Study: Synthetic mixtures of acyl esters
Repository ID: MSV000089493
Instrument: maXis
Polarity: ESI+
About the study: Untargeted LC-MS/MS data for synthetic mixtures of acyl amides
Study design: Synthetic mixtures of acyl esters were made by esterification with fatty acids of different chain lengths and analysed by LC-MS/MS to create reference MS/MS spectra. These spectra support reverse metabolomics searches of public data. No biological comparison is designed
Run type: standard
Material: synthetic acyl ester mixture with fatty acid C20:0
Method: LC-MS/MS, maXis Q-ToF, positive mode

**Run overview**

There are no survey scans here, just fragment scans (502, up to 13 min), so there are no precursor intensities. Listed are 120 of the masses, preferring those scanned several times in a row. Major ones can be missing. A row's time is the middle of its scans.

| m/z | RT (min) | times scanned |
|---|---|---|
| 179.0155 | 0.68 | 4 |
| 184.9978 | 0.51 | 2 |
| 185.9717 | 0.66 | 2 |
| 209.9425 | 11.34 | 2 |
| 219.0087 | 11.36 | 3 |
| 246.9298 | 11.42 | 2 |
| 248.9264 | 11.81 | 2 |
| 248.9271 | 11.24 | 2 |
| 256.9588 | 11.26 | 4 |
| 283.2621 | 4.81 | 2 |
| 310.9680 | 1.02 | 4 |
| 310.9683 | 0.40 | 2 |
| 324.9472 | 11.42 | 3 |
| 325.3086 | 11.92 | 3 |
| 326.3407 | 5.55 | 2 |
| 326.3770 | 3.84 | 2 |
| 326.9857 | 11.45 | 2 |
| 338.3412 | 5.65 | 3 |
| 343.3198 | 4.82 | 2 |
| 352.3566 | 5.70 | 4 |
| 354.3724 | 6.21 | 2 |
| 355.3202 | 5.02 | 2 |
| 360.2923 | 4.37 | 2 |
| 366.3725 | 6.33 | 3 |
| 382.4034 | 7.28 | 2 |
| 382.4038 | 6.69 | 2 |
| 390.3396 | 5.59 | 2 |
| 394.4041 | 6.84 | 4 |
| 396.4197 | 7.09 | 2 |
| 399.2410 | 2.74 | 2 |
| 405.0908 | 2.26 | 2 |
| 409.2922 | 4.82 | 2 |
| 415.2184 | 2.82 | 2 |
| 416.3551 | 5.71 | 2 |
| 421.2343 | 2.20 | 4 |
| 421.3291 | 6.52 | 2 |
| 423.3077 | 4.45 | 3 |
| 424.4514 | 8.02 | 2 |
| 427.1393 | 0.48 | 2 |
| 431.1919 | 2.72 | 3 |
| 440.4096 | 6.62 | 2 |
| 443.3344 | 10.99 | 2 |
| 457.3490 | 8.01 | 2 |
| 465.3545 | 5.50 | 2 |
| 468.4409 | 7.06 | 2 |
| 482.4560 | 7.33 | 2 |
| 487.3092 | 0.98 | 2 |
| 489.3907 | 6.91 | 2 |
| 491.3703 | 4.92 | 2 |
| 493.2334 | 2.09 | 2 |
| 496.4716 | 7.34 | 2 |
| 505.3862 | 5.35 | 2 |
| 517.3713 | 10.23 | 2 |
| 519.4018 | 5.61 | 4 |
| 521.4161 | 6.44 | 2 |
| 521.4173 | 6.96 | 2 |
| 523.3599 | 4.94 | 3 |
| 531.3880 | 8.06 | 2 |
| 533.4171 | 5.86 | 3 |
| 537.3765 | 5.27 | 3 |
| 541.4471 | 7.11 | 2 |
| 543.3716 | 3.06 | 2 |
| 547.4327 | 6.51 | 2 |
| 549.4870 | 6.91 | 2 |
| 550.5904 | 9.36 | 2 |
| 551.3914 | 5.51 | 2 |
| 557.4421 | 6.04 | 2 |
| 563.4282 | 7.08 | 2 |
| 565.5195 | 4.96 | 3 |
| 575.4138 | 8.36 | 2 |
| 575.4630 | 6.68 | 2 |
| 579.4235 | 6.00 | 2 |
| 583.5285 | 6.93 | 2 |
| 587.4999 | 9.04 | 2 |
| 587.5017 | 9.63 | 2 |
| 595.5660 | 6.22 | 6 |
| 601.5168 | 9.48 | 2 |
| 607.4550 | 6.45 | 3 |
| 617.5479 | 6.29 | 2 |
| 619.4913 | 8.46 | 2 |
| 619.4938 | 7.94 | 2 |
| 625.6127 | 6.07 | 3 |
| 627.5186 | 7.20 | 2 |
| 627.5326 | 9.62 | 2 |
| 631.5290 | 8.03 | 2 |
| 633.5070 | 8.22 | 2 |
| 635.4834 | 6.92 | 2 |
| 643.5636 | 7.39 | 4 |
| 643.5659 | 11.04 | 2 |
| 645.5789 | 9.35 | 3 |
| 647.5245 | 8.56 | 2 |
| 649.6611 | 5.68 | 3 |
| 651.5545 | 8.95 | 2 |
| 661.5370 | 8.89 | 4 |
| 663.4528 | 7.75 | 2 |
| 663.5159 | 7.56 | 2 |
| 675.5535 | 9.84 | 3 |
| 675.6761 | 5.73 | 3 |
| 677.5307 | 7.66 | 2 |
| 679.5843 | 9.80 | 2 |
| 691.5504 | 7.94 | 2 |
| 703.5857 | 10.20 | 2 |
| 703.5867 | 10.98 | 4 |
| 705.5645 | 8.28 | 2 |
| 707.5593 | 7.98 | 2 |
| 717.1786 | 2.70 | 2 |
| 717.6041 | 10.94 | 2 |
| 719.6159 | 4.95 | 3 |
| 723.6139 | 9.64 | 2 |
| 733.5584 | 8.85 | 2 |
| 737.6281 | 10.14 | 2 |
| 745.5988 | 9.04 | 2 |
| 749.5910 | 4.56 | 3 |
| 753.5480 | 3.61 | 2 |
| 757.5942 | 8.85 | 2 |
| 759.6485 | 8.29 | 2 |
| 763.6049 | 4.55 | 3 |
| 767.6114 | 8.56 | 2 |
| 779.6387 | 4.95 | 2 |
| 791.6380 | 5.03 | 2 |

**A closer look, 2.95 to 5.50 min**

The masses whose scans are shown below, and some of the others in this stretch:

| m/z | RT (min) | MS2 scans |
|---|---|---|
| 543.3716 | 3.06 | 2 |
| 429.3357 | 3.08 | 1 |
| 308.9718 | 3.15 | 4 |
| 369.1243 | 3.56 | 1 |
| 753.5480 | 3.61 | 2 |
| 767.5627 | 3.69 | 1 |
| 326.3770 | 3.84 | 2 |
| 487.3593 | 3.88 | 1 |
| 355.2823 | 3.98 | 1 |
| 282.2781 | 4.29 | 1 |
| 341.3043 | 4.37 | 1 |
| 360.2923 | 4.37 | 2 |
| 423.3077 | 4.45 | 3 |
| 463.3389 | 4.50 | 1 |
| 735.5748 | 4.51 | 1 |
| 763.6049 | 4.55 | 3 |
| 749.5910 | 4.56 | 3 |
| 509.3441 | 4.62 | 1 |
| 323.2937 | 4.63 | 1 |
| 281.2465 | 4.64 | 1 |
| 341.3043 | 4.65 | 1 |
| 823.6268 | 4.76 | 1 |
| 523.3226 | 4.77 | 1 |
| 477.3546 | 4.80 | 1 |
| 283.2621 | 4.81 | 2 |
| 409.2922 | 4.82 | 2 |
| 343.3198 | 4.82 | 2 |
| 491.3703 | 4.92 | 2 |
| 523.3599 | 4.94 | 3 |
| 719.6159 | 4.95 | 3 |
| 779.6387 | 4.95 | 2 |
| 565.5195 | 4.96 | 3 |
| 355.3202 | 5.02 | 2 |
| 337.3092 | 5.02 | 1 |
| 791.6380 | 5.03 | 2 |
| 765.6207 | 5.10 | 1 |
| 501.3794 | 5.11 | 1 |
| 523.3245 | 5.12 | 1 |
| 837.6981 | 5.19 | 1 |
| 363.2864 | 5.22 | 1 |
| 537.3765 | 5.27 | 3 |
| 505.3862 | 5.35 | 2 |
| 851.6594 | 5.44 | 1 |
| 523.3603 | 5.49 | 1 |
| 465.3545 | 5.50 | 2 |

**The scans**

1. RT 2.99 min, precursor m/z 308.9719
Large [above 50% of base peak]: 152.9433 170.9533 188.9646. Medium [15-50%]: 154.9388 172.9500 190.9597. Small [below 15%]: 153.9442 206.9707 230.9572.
Reads as inorganic or metal-containing ion. Estimated probability 0.80.

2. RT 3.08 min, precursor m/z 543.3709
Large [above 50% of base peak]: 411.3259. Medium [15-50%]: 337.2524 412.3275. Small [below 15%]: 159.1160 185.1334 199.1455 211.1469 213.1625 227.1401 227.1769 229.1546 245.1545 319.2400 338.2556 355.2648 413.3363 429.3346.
Losses from the precursor: C5H8O4 to 411.3259. Low-mass fragments fit 159.1160 C12H15+. Formula: undetermined. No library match.

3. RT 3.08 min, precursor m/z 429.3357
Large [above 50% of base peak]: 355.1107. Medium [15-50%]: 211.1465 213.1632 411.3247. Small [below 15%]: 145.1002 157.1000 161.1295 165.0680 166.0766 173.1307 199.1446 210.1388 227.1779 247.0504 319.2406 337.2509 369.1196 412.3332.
Composition C28H45O3+; not identified further. A better scan would help confirm this. Much of the strong signal is not assigned to this ion.

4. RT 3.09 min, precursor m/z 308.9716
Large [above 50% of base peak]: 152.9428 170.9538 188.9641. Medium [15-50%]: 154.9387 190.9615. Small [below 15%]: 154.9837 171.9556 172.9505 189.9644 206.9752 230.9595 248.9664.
Reads as inorganic or metal-containing ion. Estimated probability 0.80.

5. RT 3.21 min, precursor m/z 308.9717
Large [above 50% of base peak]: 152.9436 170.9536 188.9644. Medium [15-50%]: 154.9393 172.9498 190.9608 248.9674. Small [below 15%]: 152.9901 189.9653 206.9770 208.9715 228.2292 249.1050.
Reads as inorganic or metal-containing ion. Estimated probability 0.80.

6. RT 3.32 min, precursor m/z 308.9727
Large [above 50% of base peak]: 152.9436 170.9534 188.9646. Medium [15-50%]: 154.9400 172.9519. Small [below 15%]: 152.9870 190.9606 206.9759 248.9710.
Reads as inorganic or metal-containing ion. Estimated probability 0.80.

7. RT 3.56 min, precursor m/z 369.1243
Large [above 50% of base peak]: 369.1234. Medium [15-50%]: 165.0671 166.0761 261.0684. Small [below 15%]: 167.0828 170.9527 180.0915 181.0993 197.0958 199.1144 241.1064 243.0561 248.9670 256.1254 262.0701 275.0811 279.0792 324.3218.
Composition C21H22O4P+; not identified further.

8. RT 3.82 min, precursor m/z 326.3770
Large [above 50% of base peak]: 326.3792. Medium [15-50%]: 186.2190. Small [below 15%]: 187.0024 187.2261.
Composition C22H48N+; not identified further. A better scan would help confirm this.

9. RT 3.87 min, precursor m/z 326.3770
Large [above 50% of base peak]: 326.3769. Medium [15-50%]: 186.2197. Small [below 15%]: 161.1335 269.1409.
Composition C22H48N+; not identified further. A better scan would help confirm this.

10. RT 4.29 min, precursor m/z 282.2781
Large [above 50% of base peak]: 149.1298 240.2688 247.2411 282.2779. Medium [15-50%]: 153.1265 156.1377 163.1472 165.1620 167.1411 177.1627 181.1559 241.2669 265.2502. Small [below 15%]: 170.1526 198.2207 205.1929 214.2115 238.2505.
Best ion formula, uncertain: C18H36NO+. A better scan would help confirm this.

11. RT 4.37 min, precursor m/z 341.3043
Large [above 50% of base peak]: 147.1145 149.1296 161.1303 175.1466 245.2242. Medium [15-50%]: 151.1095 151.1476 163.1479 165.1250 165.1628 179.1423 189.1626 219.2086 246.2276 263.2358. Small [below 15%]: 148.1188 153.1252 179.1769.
Low-mass fragments fit 165.1628 C12H21+, 151.1476 C11H19+. Formula: undetermined. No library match.

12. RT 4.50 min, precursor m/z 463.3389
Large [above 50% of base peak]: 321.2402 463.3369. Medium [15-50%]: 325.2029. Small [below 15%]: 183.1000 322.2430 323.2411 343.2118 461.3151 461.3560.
Best ion formula, uncertain: C26H48NaO5+. A better scan would help confirm this. Estimated probability 0.78.
Peaks:
- 321.2402 C18H34NaO3+
- 463.3369 C26H48NaO5+ precursor

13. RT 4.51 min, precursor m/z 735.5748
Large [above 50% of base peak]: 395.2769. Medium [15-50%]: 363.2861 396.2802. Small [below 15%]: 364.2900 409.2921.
Candidate ion formulas, none certain: C42H80NaO8+, score 0.34. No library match.

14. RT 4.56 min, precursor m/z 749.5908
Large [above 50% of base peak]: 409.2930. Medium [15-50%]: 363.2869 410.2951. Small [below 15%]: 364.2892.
Best ion formula, uncertain: C43H82NaO8+. This ion alone may not settle the call. Estimated probability 0.59.
Peaks:
- 363.2869 C21H40NaO3+

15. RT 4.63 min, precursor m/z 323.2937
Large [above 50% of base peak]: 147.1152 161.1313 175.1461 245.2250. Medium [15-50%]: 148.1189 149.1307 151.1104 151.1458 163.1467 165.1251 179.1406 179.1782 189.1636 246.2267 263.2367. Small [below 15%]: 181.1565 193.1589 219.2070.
Best ion formula, uncertain: C21H39O2+. Possibly formed in the source. Much of the strong signal is not assigned to this ion.

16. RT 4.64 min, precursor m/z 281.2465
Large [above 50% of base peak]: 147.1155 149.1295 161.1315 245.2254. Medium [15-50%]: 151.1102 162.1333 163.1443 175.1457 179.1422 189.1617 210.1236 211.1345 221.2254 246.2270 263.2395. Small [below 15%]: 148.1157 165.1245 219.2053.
Best ion formula, uncertain: C18H33O2+. Possibly formed in the source. Much of the strong signal is not assigned to this ion.

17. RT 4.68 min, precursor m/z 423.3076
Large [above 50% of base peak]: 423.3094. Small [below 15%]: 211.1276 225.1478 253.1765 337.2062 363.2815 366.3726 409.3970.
Best ion formula, uncertain: C23H44NaO5+. A better scan would help confirm this.

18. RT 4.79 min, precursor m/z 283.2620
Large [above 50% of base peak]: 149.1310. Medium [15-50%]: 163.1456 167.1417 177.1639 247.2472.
Composition C18H35O2+; not identified further. A better scan would help confirm this.

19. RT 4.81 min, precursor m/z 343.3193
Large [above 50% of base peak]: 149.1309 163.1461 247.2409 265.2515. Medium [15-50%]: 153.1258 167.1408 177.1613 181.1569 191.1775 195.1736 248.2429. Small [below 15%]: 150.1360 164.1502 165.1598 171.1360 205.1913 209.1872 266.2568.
Best ion formula, uncertain: C21H43O3+. This ion alone may not settle the call. Much of the strong signal is not assigned to this ion.

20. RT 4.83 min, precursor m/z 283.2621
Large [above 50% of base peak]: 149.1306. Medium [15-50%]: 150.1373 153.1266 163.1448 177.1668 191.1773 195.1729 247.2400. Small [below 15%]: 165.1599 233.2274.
Composition C18H35O2+; not identified further. A better scan would help confirm this. Much of the strong signal is not assigned to this ion.

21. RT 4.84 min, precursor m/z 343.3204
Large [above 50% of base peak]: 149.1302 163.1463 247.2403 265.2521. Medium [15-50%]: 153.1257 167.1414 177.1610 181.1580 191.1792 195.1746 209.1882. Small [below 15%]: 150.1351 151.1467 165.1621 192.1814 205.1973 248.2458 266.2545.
Best ion formula, uncertain: C21H43O3+. This ion alone may not settle the call. Much of the strong signal is not assigned to this ion.

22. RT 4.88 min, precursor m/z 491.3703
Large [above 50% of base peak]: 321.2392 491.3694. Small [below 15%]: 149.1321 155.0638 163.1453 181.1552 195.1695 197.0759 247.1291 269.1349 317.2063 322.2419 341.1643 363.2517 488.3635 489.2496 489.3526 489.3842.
Low-mass fragments fit 149.1321 C11H17+. Candidate ion formulas, none certain: C25H51N2O7+, score 0.10. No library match.

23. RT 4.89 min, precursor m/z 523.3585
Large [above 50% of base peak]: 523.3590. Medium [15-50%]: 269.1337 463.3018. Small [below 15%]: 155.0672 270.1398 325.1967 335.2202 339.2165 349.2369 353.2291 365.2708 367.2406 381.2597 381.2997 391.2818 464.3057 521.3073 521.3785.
Best ion formula, uncertain: C28H52NaO7+.

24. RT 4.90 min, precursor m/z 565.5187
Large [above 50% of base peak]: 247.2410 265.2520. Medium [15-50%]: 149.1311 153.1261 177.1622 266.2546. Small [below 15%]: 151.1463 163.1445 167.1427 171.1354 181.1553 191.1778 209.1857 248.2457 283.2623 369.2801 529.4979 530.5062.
Best ion formula, uncertain: C36H69O4+. This spectrum alone may not be enough to confirm it. Estimated probability 0.77.
Peaks:
- 167.1427 C11H19O+
- 247.2410 C18H31+
- 265.2520 C18H33O+
- 283.2623 C18H35O2+
- 529.4979 C36H65O2+ loss of 2 H2O

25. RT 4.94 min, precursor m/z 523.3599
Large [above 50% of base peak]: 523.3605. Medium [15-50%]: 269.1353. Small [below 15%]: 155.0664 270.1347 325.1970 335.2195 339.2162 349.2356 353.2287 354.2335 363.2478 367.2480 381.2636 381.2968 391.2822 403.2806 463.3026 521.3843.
Best ion formula, uncertain: C28H52NaO7+. Estimated probability 0.51.
Peaks:
- 269.1353 C12H22NaO5+
- 325.1970 C16H30NaO5+
- 335.2195 C18H32NaO4+
- 339.2162 C19H31O5+
- 349.2356 C19H34NaO4+
- 353.2287 C18H34NaO5+
- 367.2480 C21H35O5+
- 381.2636 C22H37O5+
- 381.2968 C21H42NaO4+
- 391.2822 C22H40NaO4+
- 403.2806 C23H40NaO4+
- 463.3026 C25H44NaO6+ loss of C3H8O
- 523.3605 C28H52NaO7+ precursor

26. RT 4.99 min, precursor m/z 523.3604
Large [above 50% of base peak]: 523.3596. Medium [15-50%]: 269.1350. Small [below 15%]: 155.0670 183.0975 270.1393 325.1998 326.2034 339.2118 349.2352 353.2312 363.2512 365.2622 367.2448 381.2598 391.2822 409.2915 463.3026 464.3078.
Best ion formula, uncertain: C28H52NaO7+. Estimated probability 0.51.
Peaks:
- 155.0670 C6H12NaO3+
- 269.1350 C12H22NaO5+
- 325.1998 C18H29O5+
- 349.2352 C19H34NaO4+
- 353.2312 C20H33O5+
- 363.2512 C20H36NaO4+
- 367.2448 C19H36NaO5+
- 381.2598 C20H38NaO5+
- 391.2822 C22H40NaO4+
- 409.2915 C22H42NaO5+
- 463.3026 C25H44NaO6+ loss of C3H8O
- 523.3596 C28H52NaO7+ precursor

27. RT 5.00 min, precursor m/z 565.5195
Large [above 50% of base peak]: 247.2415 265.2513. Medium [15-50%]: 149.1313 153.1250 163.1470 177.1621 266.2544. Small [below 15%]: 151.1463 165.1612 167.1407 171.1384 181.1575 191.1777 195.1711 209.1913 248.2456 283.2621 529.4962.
Best ion formula, uncertain: C36H69O4+. This spectrum alone may not be enough to confirm it. Estimated probability 0.69.
Peaks:
- 149.1313 C11H17+
- 163.1470 C12H19+
- 171.1384 C10H19O2+
- 181.1575 C12H21O+
- 247.2415 C18H31+
- 265.2513 C18H33O+
- 283.2621 C18H35O2+
- 529.4962 C36H65O2+ loss of 2 H2O

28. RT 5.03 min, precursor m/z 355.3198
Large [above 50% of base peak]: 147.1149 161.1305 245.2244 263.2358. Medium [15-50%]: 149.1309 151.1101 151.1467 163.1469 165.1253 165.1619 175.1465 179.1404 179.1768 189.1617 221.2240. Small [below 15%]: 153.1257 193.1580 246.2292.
Best ion formula, uncertain: C22H43O3+. A better scan would help confirm this. Much of the strong signal is not assigned to this ion.

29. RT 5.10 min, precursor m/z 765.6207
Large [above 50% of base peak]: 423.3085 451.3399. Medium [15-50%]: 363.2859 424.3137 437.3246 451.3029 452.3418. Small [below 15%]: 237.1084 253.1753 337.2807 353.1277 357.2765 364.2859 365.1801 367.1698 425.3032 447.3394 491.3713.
Best ion formula, uncertain: C46H85O8+. A better scan would help confirm this. Estimated probability 0.56.
Peaks:
- 357.2765 C24H37O2+
- 423.3085 C25H43O5+
- 437.3246 C26H45O5+
- 451.3029 C26H43O6+
- 451.3399 C27H47O5+
- 491.3713 C30H51O5+

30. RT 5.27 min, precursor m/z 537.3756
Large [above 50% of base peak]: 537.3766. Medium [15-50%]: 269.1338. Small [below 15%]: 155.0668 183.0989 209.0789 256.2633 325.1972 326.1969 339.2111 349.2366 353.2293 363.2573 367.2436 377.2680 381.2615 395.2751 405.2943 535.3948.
Best ion formula, uncertain: C29H54NaO7+. A better scan would help confirm this.

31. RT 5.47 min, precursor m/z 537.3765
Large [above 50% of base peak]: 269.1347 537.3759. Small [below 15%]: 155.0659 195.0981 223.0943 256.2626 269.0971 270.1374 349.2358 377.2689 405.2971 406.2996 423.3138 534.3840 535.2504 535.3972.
Best ion formula, uncertain: C29H54NaO7+. A better scan would help confirm this. Estimated probability 0.73.
Peaks:
- 195.0981 C9H16NaO3+
- 223.0943 C10H16NaO4+
- 269.1347 C12H22NaO5+
- 349.2358 C19H34NaO4+
- 405.2971 C23H42NaO4+
- 537.3759 C29H54NaO7+ precursor

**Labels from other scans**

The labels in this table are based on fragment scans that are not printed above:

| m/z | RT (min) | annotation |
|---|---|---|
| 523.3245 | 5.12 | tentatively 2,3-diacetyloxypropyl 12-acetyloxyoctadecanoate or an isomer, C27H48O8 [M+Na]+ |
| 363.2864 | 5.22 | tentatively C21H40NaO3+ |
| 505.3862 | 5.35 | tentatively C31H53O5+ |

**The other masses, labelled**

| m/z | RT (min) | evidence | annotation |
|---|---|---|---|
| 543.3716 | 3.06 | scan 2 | no label |
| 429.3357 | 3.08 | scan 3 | probably C28H45O3+ (the spectrum may be mixed) |
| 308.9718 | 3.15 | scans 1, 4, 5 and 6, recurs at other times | probably an inorganic or metal-containing ion (perhaps background, or a peak's tail) |
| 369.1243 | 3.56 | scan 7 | probably C21H22O4P+ |
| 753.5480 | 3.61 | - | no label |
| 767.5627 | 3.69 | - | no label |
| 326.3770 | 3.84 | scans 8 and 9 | probably C22H48N+ |
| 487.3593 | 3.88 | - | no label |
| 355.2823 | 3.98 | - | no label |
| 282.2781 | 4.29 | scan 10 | tentatively C18H36NO+ |
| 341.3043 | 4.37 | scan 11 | no label |
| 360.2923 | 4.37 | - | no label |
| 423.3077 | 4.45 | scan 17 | tentatively C23H44NaO5+ |
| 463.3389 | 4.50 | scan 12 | tentatively C26H48NaO5+ |
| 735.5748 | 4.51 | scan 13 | no label |
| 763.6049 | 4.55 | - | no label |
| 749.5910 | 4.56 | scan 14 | tentatively C43H82NaO8+ |
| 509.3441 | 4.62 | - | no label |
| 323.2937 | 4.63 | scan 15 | tentatively C21H39O2+ (the spectrum may be mixed) |
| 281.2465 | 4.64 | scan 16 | tentatively C18H33O2+ (the spectrum may be mixed) |
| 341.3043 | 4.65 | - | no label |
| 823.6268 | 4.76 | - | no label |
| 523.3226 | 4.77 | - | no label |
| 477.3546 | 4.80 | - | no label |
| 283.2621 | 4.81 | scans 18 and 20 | probably C18H35O2+ |
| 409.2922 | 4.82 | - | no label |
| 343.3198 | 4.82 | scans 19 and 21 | tentatively C21H43O3+ (the spectrum may be mixed) |
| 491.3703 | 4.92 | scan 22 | no label |
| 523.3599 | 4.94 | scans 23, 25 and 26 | tentatively C28H52NaO7+ |
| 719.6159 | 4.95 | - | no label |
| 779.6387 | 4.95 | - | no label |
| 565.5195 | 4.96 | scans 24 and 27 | tentatively C36H69O4+ |
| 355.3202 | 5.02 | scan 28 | tentatively C22H43O3+ (the spectrum may be mixed) |
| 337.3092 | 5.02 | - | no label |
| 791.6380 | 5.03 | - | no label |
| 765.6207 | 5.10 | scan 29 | tentatively C46H85O8+ |
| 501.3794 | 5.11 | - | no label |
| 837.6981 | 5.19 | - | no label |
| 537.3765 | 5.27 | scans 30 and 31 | tentatively C29H54NaO7+ |
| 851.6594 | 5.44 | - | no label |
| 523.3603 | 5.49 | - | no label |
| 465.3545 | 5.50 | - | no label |